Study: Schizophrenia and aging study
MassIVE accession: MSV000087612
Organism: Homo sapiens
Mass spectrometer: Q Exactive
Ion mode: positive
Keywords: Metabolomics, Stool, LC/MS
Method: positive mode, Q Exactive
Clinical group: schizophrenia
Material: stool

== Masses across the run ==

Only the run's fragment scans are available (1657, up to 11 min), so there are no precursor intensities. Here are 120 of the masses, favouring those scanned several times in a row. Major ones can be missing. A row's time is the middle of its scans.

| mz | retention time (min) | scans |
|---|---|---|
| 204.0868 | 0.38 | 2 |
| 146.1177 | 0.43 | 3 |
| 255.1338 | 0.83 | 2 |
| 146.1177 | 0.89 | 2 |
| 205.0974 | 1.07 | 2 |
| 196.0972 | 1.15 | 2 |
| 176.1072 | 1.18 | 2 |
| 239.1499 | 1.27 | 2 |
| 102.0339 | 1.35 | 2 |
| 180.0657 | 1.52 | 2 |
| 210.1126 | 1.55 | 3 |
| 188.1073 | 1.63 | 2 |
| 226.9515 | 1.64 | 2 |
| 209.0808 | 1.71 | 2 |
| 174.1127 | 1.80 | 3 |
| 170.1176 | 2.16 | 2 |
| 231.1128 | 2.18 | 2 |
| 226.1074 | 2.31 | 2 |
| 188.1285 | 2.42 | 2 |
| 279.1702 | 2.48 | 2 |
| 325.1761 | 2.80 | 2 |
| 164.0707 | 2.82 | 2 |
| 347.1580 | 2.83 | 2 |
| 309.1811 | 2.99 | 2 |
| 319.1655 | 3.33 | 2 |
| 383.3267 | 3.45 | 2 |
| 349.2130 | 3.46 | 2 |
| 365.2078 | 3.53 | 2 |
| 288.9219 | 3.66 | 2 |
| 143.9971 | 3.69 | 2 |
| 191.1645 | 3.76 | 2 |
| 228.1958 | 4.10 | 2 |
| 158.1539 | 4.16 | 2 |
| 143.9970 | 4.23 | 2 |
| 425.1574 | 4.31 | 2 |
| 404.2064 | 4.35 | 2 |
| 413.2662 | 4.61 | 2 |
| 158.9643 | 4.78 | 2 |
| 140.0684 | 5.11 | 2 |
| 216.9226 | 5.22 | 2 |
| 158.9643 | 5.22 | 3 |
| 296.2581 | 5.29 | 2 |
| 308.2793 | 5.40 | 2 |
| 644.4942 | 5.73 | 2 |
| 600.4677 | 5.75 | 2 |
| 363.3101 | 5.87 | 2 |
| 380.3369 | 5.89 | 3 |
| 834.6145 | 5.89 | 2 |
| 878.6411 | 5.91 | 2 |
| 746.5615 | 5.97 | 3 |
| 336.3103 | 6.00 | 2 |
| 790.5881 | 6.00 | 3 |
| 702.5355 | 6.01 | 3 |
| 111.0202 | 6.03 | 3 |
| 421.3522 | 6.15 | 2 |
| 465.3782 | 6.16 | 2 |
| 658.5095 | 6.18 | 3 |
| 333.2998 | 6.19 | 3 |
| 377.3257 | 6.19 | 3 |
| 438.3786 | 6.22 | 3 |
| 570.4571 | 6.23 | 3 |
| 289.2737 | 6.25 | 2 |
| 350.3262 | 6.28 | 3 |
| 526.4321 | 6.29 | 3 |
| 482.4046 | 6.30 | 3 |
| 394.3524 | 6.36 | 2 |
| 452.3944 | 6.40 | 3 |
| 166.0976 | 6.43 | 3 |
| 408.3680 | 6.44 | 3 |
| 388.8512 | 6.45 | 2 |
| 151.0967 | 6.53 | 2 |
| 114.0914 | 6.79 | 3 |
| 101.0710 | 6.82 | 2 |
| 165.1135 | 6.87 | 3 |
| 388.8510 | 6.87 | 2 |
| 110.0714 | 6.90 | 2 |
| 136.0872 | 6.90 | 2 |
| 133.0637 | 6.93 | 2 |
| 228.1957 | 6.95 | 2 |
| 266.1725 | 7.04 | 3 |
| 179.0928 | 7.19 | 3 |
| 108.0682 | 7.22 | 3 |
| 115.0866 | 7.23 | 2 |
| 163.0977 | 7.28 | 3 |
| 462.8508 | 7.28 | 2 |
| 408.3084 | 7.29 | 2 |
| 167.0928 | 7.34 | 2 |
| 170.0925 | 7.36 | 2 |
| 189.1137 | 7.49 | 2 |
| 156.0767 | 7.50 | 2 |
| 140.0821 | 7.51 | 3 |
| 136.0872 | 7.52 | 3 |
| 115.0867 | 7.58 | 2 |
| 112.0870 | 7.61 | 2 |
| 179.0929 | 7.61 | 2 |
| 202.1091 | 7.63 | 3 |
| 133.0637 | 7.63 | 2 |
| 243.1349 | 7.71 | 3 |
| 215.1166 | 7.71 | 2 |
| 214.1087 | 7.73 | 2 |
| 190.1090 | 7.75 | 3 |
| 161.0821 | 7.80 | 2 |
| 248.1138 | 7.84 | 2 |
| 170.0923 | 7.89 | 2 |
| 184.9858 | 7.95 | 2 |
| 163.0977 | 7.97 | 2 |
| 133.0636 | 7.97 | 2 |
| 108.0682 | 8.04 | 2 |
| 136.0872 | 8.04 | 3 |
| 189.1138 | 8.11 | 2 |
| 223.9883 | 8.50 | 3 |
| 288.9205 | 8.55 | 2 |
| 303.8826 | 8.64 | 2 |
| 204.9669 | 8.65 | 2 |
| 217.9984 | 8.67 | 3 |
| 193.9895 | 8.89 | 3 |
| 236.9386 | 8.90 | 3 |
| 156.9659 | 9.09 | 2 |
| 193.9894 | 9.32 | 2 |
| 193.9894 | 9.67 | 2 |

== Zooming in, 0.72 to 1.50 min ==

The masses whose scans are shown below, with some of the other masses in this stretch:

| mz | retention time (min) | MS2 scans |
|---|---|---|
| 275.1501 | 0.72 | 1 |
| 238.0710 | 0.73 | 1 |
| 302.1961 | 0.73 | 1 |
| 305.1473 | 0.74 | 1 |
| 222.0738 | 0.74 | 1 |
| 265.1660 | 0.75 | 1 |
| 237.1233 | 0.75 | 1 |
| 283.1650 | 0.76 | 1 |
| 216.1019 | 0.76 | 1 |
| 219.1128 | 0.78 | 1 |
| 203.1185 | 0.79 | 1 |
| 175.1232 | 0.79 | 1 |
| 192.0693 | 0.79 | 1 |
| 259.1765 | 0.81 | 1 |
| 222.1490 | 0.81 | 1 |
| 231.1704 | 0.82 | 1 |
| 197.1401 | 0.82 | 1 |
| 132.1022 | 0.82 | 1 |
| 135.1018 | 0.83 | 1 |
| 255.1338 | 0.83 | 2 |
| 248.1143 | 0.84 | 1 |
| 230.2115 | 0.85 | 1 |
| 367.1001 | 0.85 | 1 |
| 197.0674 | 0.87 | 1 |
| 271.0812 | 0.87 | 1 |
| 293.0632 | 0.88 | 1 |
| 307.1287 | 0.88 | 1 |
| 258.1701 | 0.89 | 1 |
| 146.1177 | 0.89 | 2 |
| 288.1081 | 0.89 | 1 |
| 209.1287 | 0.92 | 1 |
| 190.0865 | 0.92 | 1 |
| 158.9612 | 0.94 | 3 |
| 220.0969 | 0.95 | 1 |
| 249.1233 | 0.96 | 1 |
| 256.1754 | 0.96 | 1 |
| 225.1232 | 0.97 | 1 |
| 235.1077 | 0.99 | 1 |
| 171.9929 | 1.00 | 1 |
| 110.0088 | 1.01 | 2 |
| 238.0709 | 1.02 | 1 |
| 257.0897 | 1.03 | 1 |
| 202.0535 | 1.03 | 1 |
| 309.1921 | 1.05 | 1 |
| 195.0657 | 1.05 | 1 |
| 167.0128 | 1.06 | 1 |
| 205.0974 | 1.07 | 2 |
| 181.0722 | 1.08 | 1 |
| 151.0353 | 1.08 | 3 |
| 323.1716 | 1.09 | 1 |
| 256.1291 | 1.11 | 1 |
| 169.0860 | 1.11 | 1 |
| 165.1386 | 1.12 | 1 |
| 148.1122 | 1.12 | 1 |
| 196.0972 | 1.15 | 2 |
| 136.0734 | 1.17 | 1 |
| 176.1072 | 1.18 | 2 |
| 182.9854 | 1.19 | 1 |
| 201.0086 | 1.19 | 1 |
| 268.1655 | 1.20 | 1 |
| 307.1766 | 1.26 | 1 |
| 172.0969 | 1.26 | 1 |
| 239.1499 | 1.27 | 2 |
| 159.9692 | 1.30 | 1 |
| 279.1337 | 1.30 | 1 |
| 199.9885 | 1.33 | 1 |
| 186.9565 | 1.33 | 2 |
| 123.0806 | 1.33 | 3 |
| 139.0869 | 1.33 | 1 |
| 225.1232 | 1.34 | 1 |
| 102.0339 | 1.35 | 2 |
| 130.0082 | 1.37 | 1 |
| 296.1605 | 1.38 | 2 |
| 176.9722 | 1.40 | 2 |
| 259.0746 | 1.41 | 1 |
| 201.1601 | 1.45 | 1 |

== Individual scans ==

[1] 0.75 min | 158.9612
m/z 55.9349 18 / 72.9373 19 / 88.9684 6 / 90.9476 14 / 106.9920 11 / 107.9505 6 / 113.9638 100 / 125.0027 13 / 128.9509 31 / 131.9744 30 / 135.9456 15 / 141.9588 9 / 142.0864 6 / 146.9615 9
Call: Likely inorganic or metal-containing ion.

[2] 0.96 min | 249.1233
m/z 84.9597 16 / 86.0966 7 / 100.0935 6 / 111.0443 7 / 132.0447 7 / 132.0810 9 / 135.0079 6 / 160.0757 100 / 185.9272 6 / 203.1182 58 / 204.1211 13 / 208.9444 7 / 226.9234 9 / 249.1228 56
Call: [M+H]+ of C13H16N2O3; best candidate, uncertain: CC(NCCc1c[nH]c2ccc(O)cc12)C(=O)O.
Chance of each structure for C13H16N2O3 [M+H]+:
  57% CC(NCCc1c[nH]c2ccc(O)cc12)C(=O)O
  5% CC(O)C(=O)NCCc1c[nH]c2ccc(O)cc12 (in silico)
  38% not listed
Annotated peaks:
  86.0966 C5H12N+
  111.0443 C6H7O2+
  132.0447 C8H6NO+
  132.0810 C9H10N+
  160.0757 C10H10NO+ (loss of C3H7NO2)
  203.1182 C12H15N2O+ (loss of CH2O2)
  249.1228 C13H17N2O3+ (precursor)

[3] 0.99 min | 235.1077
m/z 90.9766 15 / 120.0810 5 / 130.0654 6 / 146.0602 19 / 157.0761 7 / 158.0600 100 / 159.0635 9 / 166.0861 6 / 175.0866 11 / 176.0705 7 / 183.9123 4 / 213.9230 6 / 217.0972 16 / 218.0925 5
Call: [M+H]+ of C12H14N2O3; best candidate, uncertain: Bacilsubteramide A, CC(=O)NCCC1(O)C(=O)Nc2ccccc21.
Chance of each structure for C12H14N2O3 [M+H]+:
  64% Bacilsubteramide A, CC(=O)NCCC1(O)C(=O)Nc2ccccc21
  36% not listed
Annotated peaks:
  120.0810 C8H10N+
  130.0654 C9H8N+
  146.0602 C9H8NO+ (loss of C3H7NO2)
  157.0761 C10H9N2+ (loss of C2H6O3)
  158.0600 C10H8NO+ (loss of C2H7NO2)
  166.0861 C9H12NO2+ (loss of C3H3NO)
  175.0866 C10H11N2O+ (loss of C2H4O2)
  176.0705 C10H10NO2+ (loss of C2H5NO)
  217.0972 C12H13N2O2+ (loss of H2O)

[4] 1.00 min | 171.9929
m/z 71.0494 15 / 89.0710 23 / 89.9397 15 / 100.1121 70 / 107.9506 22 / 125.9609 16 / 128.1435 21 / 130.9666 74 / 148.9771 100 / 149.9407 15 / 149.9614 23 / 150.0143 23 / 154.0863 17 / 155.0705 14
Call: Likely inorganic or metal-containing ion.

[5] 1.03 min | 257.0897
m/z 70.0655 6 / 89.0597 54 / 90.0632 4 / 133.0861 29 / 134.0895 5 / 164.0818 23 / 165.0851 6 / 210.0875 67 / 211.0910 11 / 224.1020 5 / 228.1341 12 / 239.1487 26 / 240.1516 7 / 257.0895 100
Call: Comes out with scan 3, and together they fit one molecule, C12H14N2O3, as [M+H]+ there and [M+Na]+ here. The ion is then C12H14N2NaO3+.

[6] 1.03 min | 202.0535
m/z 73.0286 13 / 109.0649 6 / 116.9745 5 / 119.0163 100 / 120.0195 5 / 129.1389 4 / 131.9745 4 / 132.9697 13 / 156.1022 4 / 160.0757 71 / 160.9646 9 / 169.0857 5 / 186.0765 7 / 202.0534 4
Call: Best ion formula, uncertain: C8H12NO3S+.
Annotated peaks:
  73.0286 C3H5O2+
  109.0649 C7H9O+ (loss of CH3NO2S)
  119.0163 C4H7O2S+ (loss of C4H5NO)
  202.0534 C8H12NO3S+ (precursor)

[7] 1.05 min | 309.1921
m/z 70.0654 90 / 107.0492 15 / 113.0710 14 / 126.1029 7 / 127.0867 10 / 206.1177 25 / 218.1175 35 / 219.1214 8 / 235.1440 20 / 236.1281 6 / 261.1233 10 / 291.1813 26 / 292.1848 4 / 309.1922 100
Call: Best ion formula, uncertain: C15H25N4O3+. This ion alone may not settle the call.
Annotated peaks:
  70.0654 C4H8N+
  107.0492 C7H7O+
  113.0710 C5H9N2O+
  126.1029 C6H12N3+
  127.0867 C6H11N2O+
  206.1177 C12H16NO2+
  218.1175 C13H16NO2+ (loss of C2H9N3O)
  235.1440 C13H19N2O2+ (loss of C2H6N2O)
  236.1281 C13H18NO3+ (loss of C2H7N3)
  291.1813 C15H23N4O2+ (loss of H2O)
  309.1922 C15H25N4O3+ (precursor)

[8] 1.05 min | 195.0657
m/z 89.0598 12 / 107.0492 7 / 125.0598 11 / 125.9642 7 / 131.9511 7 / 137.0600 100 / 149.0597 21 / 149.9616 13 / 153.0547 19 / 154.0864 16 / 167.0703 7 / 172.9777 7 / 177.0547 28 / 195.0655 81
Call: Likely formula C10H10O4 ([M+H]+, ion C10H11O4+).
Annotated peaks:
  107.0492 C7H7O+ (loss of C3H4O3)
  125.0598 C7H9O2+ (loss of C3H2O2)
  137.0600 C8H9O2+ (loss of C2H2O2)
  149.0597 C9H9O2+ (loss of CH2O2)
  153.0547 C8H9O3+ (loss of C2H2O)
  167.0703 C9H11O3+ (loss of CO)
  177.0547 C10H9O3+ (loss of H2O)
  195.0655 C10H11O4+ (precursor)

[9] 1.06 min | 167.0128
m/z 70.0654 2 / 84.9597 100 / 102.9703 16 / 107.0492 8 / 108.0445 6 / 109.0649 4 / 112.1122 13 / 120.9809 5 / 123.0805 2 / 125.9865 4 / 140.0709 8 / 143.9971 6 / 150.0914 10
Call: Likely inorganic or metal-containing ion.

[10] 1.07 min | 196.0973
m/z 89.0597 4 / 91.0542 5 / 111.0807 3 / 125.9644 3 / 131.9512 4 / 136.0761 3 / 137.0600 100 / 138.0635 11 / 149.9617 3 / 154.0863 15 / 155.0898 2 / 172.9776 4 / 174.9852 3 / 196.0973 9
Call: N-Acetyldopamine, CC(=O)NCCc1ccc(O)c(O)c1; C10H13NO3, [M+H]+. No standard was run. Likely class: Phenols.
Chance of each structure for C10H13NO3 [M+H]+:
  98% N-Acetyldopamine, CC(=O)NCCc1ccc(O)c(O)c1
  2% not listed
Annotated peaks:
  91.0542 C7H7+ benzyl/tropylium
  137.0600 C8H9O2+ (*CCc1ccc(O)c(O)c1)
  154.0863 C8H12NO2+ (loss of C2H2O)
  196.0973 C10H14NO3+ (precursor)

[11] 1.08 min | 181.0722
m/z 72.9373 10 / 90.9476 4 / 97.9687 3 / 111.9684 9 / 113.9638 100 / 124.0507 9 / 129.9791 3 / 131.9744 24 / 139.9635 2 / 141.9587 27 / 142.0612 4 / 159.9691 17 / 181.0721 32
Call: Composition C7H9N4O2+; not identified further. Much of the strong signal is not assigned to this ion.

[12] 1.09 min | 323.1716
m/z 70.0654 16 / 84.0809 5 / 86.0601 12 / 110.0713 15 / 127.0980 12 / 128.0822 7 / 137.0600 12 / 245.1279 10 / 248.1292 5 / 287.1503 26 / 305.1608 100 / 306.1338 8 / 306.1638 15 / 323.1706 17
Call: Composition C15H23N4O4+; not identified further.
Annotated peaks:
  70.0654 C4H8N+
  84.0809 C5H10N+
  86.0601 C4H8NO+
  110.0713 C5H8N3+
  127.0980 C5H11N4+
  128.0822 C5H10N3O+
  137.0600 C8H9O2+
  245.1279 C14H17N2O2+ (loss of CH6N2O2)
  248.1292 C14H18NO3+ (loss of CH5N3O)
  287.1503 C15H19N4O2+ (loss of 2 H2O)
  305.1608 C15H21N4O3+ (loss of H2O)
  323.1706 C15H23N4O4+ (precursor)

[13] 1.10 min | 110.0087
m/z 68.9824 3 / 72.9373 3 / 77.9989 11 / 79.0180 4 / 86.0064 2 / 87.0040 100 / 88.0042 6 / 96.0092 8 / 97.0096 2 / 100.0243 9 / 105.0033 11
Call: Likely magnesium adduct ion: MgC3H4NO2+.

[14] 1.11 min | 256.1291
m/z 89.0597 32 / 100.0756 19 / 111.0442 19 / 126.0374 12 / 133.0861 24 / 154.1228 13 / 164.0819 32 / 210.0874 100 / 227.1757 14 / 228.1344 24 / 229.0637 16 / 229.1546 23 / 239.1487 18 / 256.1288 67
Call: Likely formula C11H17N3O4 ([M+H]+, ion C11H18N3O4+).
Annotated peaks:
  89.0597 C4H9O2+
  100.0756 C5H10NO+
  111.0442 C6H7O2+
  133.0861 C6H13O3+
  154.1228 C9H16NO+
  164.0819 C8H10N3O+ (loss of C3H8O3)
  210.0874 C9H12N3O3+ (loss of C2H6O)
  228.1344 C10H18N3O3+ (loss of CO)
  256.1288 C11H18N3O4+ (precursor)

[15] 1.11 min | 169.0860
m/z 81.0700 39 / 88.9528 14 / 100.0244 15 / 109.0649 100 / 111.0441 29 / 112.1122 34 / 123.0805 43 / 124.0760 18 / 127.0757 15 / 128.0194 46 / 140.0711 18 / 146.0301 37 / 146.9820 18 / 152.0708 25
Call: Likely formula C9H12O3 ([M+H]+, ion C9H13O3+).
Chance of each structure for C9H12O3 [M+H]+:
  19% 3,5-dimethyl-5-(2-oxopropyl)furan-2-one, CC(=O)CC1(C)C=C(C)C(=O)O1
  8% 3-methyl-2-(3-oxobutyl)-2H-furan-5-one, CC(=O)CCC1OC(=O)C=C1C
  7% CC(=O)CCC1=C(C)COC1=O (in silico)
  3% CC(=O)CC1OC(=O)C(C)=C1C (in silico)
  63% not listed
Annotated peaks:
  81.0700 C6H9+ (loss of C3H4O3)
  109.0649 C7H9O+ (loss of C2H4O2)
  111.0441 C6H7O2+ (loss of C3H6O)
  123.0805 C8H11O+ (loss of CH2O2)
  127.0757 C7H11O2+ (loss of C2H2O)

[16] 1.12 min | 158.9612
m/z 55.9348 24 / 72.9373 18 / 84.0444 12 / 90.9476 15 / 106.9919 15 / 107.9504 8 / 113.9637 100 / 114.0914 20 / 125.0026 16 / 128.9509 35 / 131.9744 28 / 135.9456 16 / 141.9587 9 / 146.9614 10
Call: Likely inorganic or metal-containing ion.

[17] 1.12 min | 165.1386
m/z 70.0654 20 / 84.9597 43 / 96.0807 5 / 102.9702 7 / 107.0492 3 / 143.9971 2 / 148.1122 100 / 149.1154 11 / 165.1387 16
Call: Composition C10H17N2+; not identified further.
Chance of each structure for C10H16N2 [M+H]+:
  14% 2-(1-methylpyrrol-2-yl)piperidine, Cn1cccc1C1CCCCN1
  86% not listed
Annotated peaks:
  70.0654 C4H8N+ (loss of C6H9N)
  96.0807 C6H10N+ (loss of C4H7N)
  148.1122 C10H14N+ (loss of NH3)
  165.1387 C10H17N2+ (precursor)

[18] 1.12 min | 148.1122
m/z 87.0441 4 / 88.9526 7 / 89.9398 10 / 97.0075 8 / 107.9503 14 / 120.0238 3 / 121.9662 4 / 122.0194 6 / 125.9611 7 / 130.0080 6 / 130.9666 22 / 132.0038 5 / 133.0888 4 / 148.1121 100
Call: Composition C10H14N+; not identified further. This ion alone may not settle the call.

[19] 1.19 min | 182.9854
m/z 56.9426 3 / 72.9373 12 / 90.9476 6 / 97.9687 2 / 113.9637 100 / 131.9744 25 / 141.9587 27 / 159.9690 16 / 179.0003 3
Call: Likely inorganic or metal-containing ion.

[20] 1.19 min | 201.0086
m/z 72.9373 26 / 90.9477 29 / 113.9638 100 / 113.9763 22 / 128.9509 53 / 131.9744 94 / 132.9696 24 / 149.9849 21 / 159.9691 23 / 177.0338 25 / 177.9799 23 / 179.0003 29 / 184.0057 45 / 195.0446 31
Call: Likely inorganic or metal-containing ion.

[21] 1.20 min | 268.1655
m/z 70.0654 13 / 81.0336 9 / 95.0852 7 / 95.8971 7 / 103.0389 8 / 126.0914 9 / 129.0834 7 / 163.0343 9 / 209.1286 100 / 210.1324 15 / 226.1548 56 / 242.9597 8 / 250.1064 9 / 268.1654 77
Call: Likely formula C13H21N3O3 ([M+H]+, ion C13H22N3O3+).
Annotated peaks:
  70.0654 C4H8N+
  81.0336 C5H5O+
  95.0852 C7H11+
  103.0389 C4H7O3+
  126.0914 C7H12NO+
  209.1286 C11H17N2O2+ (loss of C2H5NO)
  226.1548 C11H20N3O2+ (loss of C2H2O)
  268.1654 C13H22N3O3+ (precursor)

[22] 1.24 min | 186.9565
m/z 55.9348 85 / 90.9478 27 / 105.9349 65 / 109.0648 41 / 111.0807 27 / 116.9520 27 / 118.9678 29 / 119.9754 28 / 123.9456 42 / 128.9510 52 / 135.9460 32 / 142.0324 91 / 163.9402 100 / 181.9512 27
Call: Likely inorganic or metal-containing ion.

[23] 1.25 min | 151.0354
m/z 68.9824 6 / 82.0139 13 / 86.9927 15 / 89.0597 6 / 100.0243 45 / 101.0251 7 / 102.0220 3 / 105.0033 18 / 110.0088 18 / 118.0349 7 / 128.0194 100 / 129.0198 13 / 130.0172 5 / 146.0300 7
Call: Likely magnesium adduct ion: MgC5H7N2O2+.

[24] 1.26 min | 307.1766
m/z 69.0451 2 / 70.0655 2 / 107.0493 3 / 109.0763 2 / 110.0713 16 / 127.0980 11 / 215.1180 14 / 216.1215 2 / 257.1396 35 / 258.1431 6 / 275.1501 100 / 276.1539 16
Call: Best ion formula, uncertain: C15H23N4O3+. This ion alone may not settle the call.
Annotated peaks:
  110.0713 C5H8N3+
  127.0980 C5H11N4+
  215.1180 C13H15N2O+ (loss of C2H8N2O2)
  257.1396 C14H17N4O+
  275.1501 C14H19N4O2+ (loss of CH4O)

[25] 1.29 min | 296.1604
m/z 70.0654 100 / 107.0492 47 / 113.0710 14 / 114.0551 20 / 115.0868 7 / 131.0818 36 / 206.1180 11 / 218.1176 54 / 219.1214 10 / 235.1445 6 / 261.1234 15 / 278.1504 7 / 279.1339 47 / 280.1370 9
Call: Composition C14H22N3O4+; not identified further.
Annotated peaks:
  70.0654 C4H8N+
  107.0492 C7H7O+
  113.0710 C5H9N2O+
  114.0551 C5H8NO2+
  115.0868 C5H11N2O+
  131.0818 C5H11N2O2+
  206.1180 C12H16NO2+ (loss of C2H6N2O2)
  218.1176 C13H16NO2+ (loss of CH6N2O2)
  235.1445 C13H19N2O2+ (loss of CH3NO2)
  261.1234 C14H17N2O3+ (loss of H2O + NH3)
  278.1504 C14H20N3O3+ (loss of H2O)
  279.1339 C14H19N2O4+ (loss of NH3)

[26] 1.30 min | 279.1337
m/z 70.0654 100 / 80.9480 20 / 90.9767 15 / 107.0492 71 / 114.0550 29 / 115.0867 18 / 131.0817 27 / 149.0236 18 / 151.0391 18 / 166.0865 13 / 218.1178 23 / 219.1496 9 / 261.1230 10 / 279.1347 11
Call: Likely formula C14H18N2O4 ([M+H]+, ion C14H19N2O4+).
Annotated peaks:
  70.0654 C4H8N+
  107.0492 C7H7O+
  114.0550 C5H8NO2+
  115.0867 C5H11N2O+
  131.0817 C5H11N2O2+
  149.0236 C8H5O3+
  151.0391 C8H7O3+
  166.0865 C9H12NO2+
  218.1178 C13H16NO2+ (loss of CH3NO2)
  261.1230 C14H17N2O3+ (loss of H2O)
  279.1347 C14H19N2O4+ (precursor)

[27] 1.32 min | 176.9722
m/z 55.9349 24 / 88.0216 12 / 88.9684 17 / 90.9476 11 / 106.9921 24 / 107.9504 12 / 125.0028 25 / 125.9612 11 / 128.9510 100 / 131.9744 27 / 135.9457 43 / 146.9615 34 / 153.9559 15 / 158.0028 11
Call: Likely inorganic or metal-containing ion.

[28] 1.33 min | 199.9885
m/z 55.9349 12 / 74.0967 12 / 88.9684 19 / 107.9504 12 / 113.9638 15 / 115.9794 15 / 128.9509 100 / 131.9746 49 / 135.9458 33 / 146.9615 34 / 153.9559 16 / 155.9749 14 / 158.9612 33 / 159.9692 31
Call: Likely inorganic or metal-containing ion.

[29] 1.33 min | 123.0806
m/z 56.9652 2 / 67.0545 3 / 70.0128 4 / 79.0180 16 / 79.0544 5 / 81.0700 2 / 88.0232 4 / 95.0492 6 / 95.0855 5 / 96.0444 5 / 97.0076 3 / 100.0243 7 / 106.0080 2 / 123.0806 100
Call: Likely formula C8H10O ([M+H]+, ion C8H11O+).
Annotated peaks:
  67.0545 C5H7+ (loss of C3H4O)
  79.0180 C5H3O+ (loss of C3H8)
  79.0544 C6H7+ (loss of C2H4O)
  81.0700 C6H9+ (loss of C2H2O)
  95.0492 C6H7O+ (loss of C2H4)
  95.0855 C7H11+ (loss of CO)
  123.0806 C8H11O+ (precursor)

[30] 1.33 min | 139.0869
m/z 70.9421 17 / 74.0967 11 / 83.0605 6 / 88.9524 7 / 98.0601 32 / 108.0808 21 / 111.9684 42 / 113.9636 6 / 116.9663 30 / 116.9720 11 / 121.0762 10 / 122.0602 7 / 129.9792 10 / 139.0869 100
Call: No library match. No confident formula. Neutral losses: NH3 to 122.0602, H2O to 121.0762. By mass alone: 122.0602 C7H8NO+, 121.0762 C7H9N2+, 108.0808 C7H10N+, 98.0601 C5H8NO+, 83.0605 C4H7N2+, 74.0967 C4H12N+.

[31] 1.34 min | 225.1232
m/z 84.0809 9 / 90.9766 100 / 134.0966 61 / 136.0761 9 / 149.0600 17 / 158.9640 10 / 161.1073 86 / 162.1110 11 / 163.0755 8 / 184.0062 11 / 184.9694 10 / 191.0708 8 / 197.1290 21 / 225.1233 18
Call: Likely formula C11H16N2O3 ([M+H]+, ion C11H17N2O3+). Likely class: Carboxylic acids and derivatives.
Annotated peaks:
  84.0809 C5H10N+
  134.0966 C9H12N+ (loss of C2H5NO3)
  136.0761 C8H10NO+ (loss of C3H7NO2)
  149.0600 C9H9O2+ (loss of C2H8N2O)
  161.1073 C10H13N2+ (loss of CH2O2 + H2O)
  163.0755 C10H11O2+ (loss of CH6N2O)
  197.1290 C10H17N2O2+ (loss of CO)
  225.1233 C11H17N2O3+ (precursor)

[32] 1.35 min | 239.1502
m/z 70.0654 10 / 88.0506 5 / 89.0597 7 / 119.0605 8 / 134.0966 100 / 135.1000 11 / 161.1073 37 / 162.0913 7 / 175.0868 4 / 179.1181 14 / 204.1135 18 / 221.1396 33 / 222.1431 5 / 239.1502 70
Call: Composition C11H19N4O2+; not identified further.
Annotated peaks:
  70.0654 C4H8N+
  119.0605 C7H7N2+
  134.0966 C9H12N+
  161.1073 C10H13N2+ (loss of CH6N2O2)
  162.0913 C10H12NO+ (loss of CH7N3O)
  175.0868 C10H11N2O+
  179.1181 C10H15N2O+ (loss of CH4N2O)
  204.1135 C11H14N3O+ (loss of H2O + NH3)
  239.1502 C11H19N4O2+ (precursor)

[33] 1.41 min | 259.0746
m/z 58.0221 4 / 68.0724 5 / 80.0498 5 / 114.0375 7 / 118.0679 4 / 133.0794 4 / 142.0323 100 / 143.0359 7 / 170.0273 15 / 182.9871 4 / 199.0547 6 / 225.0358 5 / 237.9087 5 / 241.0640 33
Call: Likely formula C10H14N2O4S ([M+H]+, ion C10H15N2O4S+).
Annotated peaks:
  80.0498 C5H6N+
  114.0375 C5H8NS+
  142.0323 C6H8NOS+
  170.0273 C7H8NO2S+ (loss of C3H7NO2)
  199.0547 C8H11N2O2S+ (loss of C2H4O2)
  241.0640 C10H13N2O3S+ (loss of H2O)

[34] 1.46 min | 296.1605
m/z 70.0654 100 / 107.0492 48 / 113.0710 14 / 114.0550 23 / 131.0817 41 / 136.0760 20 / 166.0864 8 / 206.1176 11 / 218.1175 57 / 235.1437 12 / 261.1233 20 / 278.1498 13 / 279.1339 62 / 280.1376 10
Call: Comes out with scan 26, and the two masses fit one molecule, C14H18N2O4, as [M+H]+ there and [M+NH4]+ here. So this ion is probably C14H22N3O4+.
Annotated peaks:
  70.0654 C4H8N+
  107.0492 C7H7O+
  113.0710 C5H9N2O+
  114.0550 C5H8NO2+
  131.0817 C5H11N2O2+
  136.0760 C8H10NO+
  166.0864 C9H12NO2+
  206.1176 C12H16NO2+ (loss of C2H6N2O2)
  218.1175 C13H16NO2+ (loss of CH6N2O2)
  235.1437 C13H19N2O2+ (loss of CH3NO2)
  261.1233 C14H17N2O3+ (loss of H2O + NH3)
  278.1498 C14H20N3O3+ (loss of H2O)
  279.1339 C14H19N2O4+ (loss of NH3)

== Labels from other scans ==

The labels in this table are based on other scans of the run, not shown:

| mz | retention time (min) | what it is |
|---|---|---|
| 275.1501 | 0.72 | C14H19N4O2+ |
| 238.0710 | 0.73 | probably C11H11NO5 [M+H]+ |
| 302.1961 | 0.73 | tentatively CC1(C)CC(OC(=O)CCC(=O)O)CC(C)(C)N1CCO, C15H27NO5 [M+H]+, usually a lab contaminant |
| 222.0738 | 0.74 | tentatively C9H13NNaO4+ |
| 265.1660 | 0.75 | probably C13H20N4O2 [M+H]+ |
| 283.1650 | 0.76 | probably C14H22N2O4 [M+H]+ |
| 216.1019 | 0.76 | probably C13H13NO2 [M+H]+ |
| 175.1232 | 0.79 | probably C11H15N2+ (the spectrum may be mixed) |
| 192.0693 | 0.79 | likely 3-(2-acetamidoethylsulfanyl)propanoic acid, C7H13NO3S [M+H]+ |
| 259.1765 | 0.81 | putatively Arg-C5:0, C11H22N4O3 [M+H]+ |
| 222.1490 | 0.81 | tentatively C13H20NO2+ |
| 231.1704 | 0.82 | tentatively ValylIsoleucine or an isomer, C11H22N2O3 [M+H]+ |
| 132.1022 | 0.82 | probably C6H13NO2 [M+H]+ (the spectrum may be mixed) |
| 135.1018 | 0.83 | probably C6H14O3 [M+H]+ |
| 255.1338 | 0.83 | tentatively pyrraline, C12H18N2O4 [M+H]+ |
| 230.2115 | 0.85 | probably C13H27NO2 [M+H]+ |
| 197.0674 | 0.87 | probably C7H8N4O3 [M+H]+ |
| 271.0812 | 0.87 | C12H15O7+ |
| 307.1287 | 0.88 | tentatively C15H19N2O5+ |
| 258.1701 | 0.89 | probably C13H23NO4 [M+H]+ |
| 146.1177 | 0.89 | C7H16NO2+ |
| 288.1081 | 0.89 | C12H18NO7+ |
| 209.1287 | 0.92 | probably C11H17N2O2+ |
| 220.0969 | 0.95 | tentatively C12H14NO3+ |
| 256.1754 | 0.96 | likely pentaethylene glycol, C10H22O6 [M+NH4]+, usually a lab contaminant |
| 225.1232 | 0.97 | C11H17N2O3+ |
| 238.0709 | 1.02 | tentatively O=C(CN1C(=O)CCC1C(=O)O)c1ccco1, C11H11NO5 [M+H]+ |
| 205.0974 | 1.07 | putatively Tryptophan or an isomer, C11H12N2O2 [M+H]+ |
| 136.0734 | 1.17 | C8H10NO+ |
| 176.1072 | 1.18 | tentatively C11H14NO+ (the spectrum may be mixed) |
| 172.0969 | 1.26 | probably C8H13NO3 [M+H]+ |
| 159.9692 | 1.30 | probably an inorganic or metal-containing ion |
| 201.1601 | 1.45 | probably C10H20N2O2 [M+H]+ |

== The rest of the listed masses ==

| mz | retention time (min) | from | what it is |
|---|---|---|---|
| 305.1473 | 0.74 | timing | probably [M+Na]+ of the molecule that gives 283.1650 (C14H22N2O4) |
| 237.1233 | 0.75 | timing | probably [M+H-H2O]+ of the molecule that gives 255.1338 (tentatively pyrraline) |
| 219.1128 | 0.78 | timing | probably [M+H-2H2O]+ of the molecule that gives 255.1338 (tentatively pyrraline) |
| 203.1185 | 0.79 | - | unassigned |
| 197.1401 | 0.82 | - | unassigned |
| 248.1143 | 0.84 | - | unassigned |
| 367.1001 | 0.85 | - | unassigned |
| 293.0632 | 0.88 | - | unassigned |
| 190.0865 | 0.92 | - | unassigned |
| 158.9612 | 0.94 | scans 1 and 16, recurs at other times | probably an inorganic or metal-containing ion (perhaps background, or a peak's tail) |
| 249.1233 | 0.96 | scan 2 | tentatively CC(NCCc1c[nH]c2ccc(O)cc12)C(=O)O, C13H16N2O3 [M+H]+ |
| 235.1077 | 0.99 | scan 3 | tentatively Bacilsubteramide A, C12H14N2O3 [M+H]+ |
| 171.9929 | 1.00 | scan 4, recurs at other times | probably an inorganic or metal-containing ion (perhaps background, or a peak's tail) |
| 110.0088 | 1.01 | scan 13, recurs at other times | probably a magnesium adduct ion (perhaps background, or a peak's tail) |
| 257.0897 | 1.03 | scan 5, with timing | probably [M+Na]+ of the molecule that gives 235.1077 (tentatively Bacilsubteramide A) |
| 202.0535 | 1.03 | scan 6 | tentatively C8H12NO3S+ |
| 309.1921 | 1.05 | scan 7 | tentatively C15H25N4O3+ |
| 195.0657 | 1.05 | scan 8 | probably C10H10O4 [M+H]+ |
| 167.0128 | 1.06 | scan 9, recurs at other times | probably an inorganic or metal-containing ion (perhaps background, or a peak's tail) |
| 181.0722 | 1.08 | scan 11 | probably C7H9N4O2+ (the spectrum may be mixed) |
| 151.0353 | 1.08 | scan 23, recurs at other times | probably a magnesium adduct ion (perhaps background, or a peak's tail) |
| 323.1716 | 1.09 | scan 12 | C15H23N4O4+ |
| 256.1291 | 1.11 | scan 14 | probably C11H17N3O4 [M+H]+ |
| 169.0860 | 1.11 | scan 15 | probably C9H12O3 [M+H]+ |
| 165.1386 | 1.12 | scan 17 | C10H17N2+ |
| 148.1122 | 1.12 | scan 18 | probably C10H14N+ |
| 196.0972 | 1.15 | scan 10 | N-Acetyldopamine, C10H13NO3 [M+H]+ |
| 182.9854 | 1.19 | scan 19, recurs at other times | probably an inorganic or metal-containing ion (perhaps background, or a peak's tail) |
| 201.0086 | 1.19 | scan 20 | probably an inorganic or metal-containing ion |
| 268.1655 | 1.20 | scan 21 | probably C13H21N3O3 [M+H]+ |
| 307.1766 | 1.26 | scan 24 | tentatively C15H23N4O3+ |
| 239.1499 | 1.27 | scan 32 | C11H19N4O2+ |
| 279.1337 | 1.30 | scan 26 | probably C14H18N2O4 [M+H]+ |
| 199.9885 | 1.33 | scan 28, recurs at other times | probably an inorganic or metal-containing ion (perhaps background, or a peak's tail) |
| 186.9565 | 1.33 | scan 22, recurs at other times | probably an inorganic or metal-containing ion (perhaps background, or a peak's tail) |
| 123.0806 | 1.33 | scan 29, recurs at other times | probably C8H10O [M+H]+ (perhaps background, or a peak's tail) |
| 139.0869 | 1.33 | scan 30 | unassigned |
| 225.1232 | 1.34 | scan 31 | probably C11H16N2O3 [M+H]+ |
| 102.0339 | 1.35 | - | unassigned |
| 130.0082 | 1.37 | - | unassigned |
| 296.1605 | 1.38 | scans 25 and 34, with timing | probably [M+NH4]+ of the molecule that gives 279.1337 (C14H18N2O4) |
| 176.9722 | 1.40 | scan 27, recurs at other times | probably an inorganic or metal-containing ion (perhaps background, or a peak's tail) |
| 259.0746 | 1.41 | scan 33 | probably C10H14N2O4S [M+H]+ |

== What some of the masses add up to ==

- At 0.76 min, 2 masses probably come from one molecule, C14H22N2O4: 283.1650 [M+H]+ and 305.1473 [M+Na]+.
- At 0.83 min, 3 masses probably come from one molecule, tentatively pyrraline (C12H18N2O4): 255.1338 [M+H]+, 237.1233 [M+H-H2O]+ and 219.1128 [M+H-2H2O]+.
- At 0.99 min, 2 masses probably come from one molecule, tentatively Bacilsubteramide A (C12H14N2O3): 235.1077 [M+H]+ and 257.0897 [M+Na]+.
- At 1.30 min, 2 masses probably come from one molecule, C14H18N2O4: 279.1337 [M+H]+ and 296.1605 [M+NH4]+.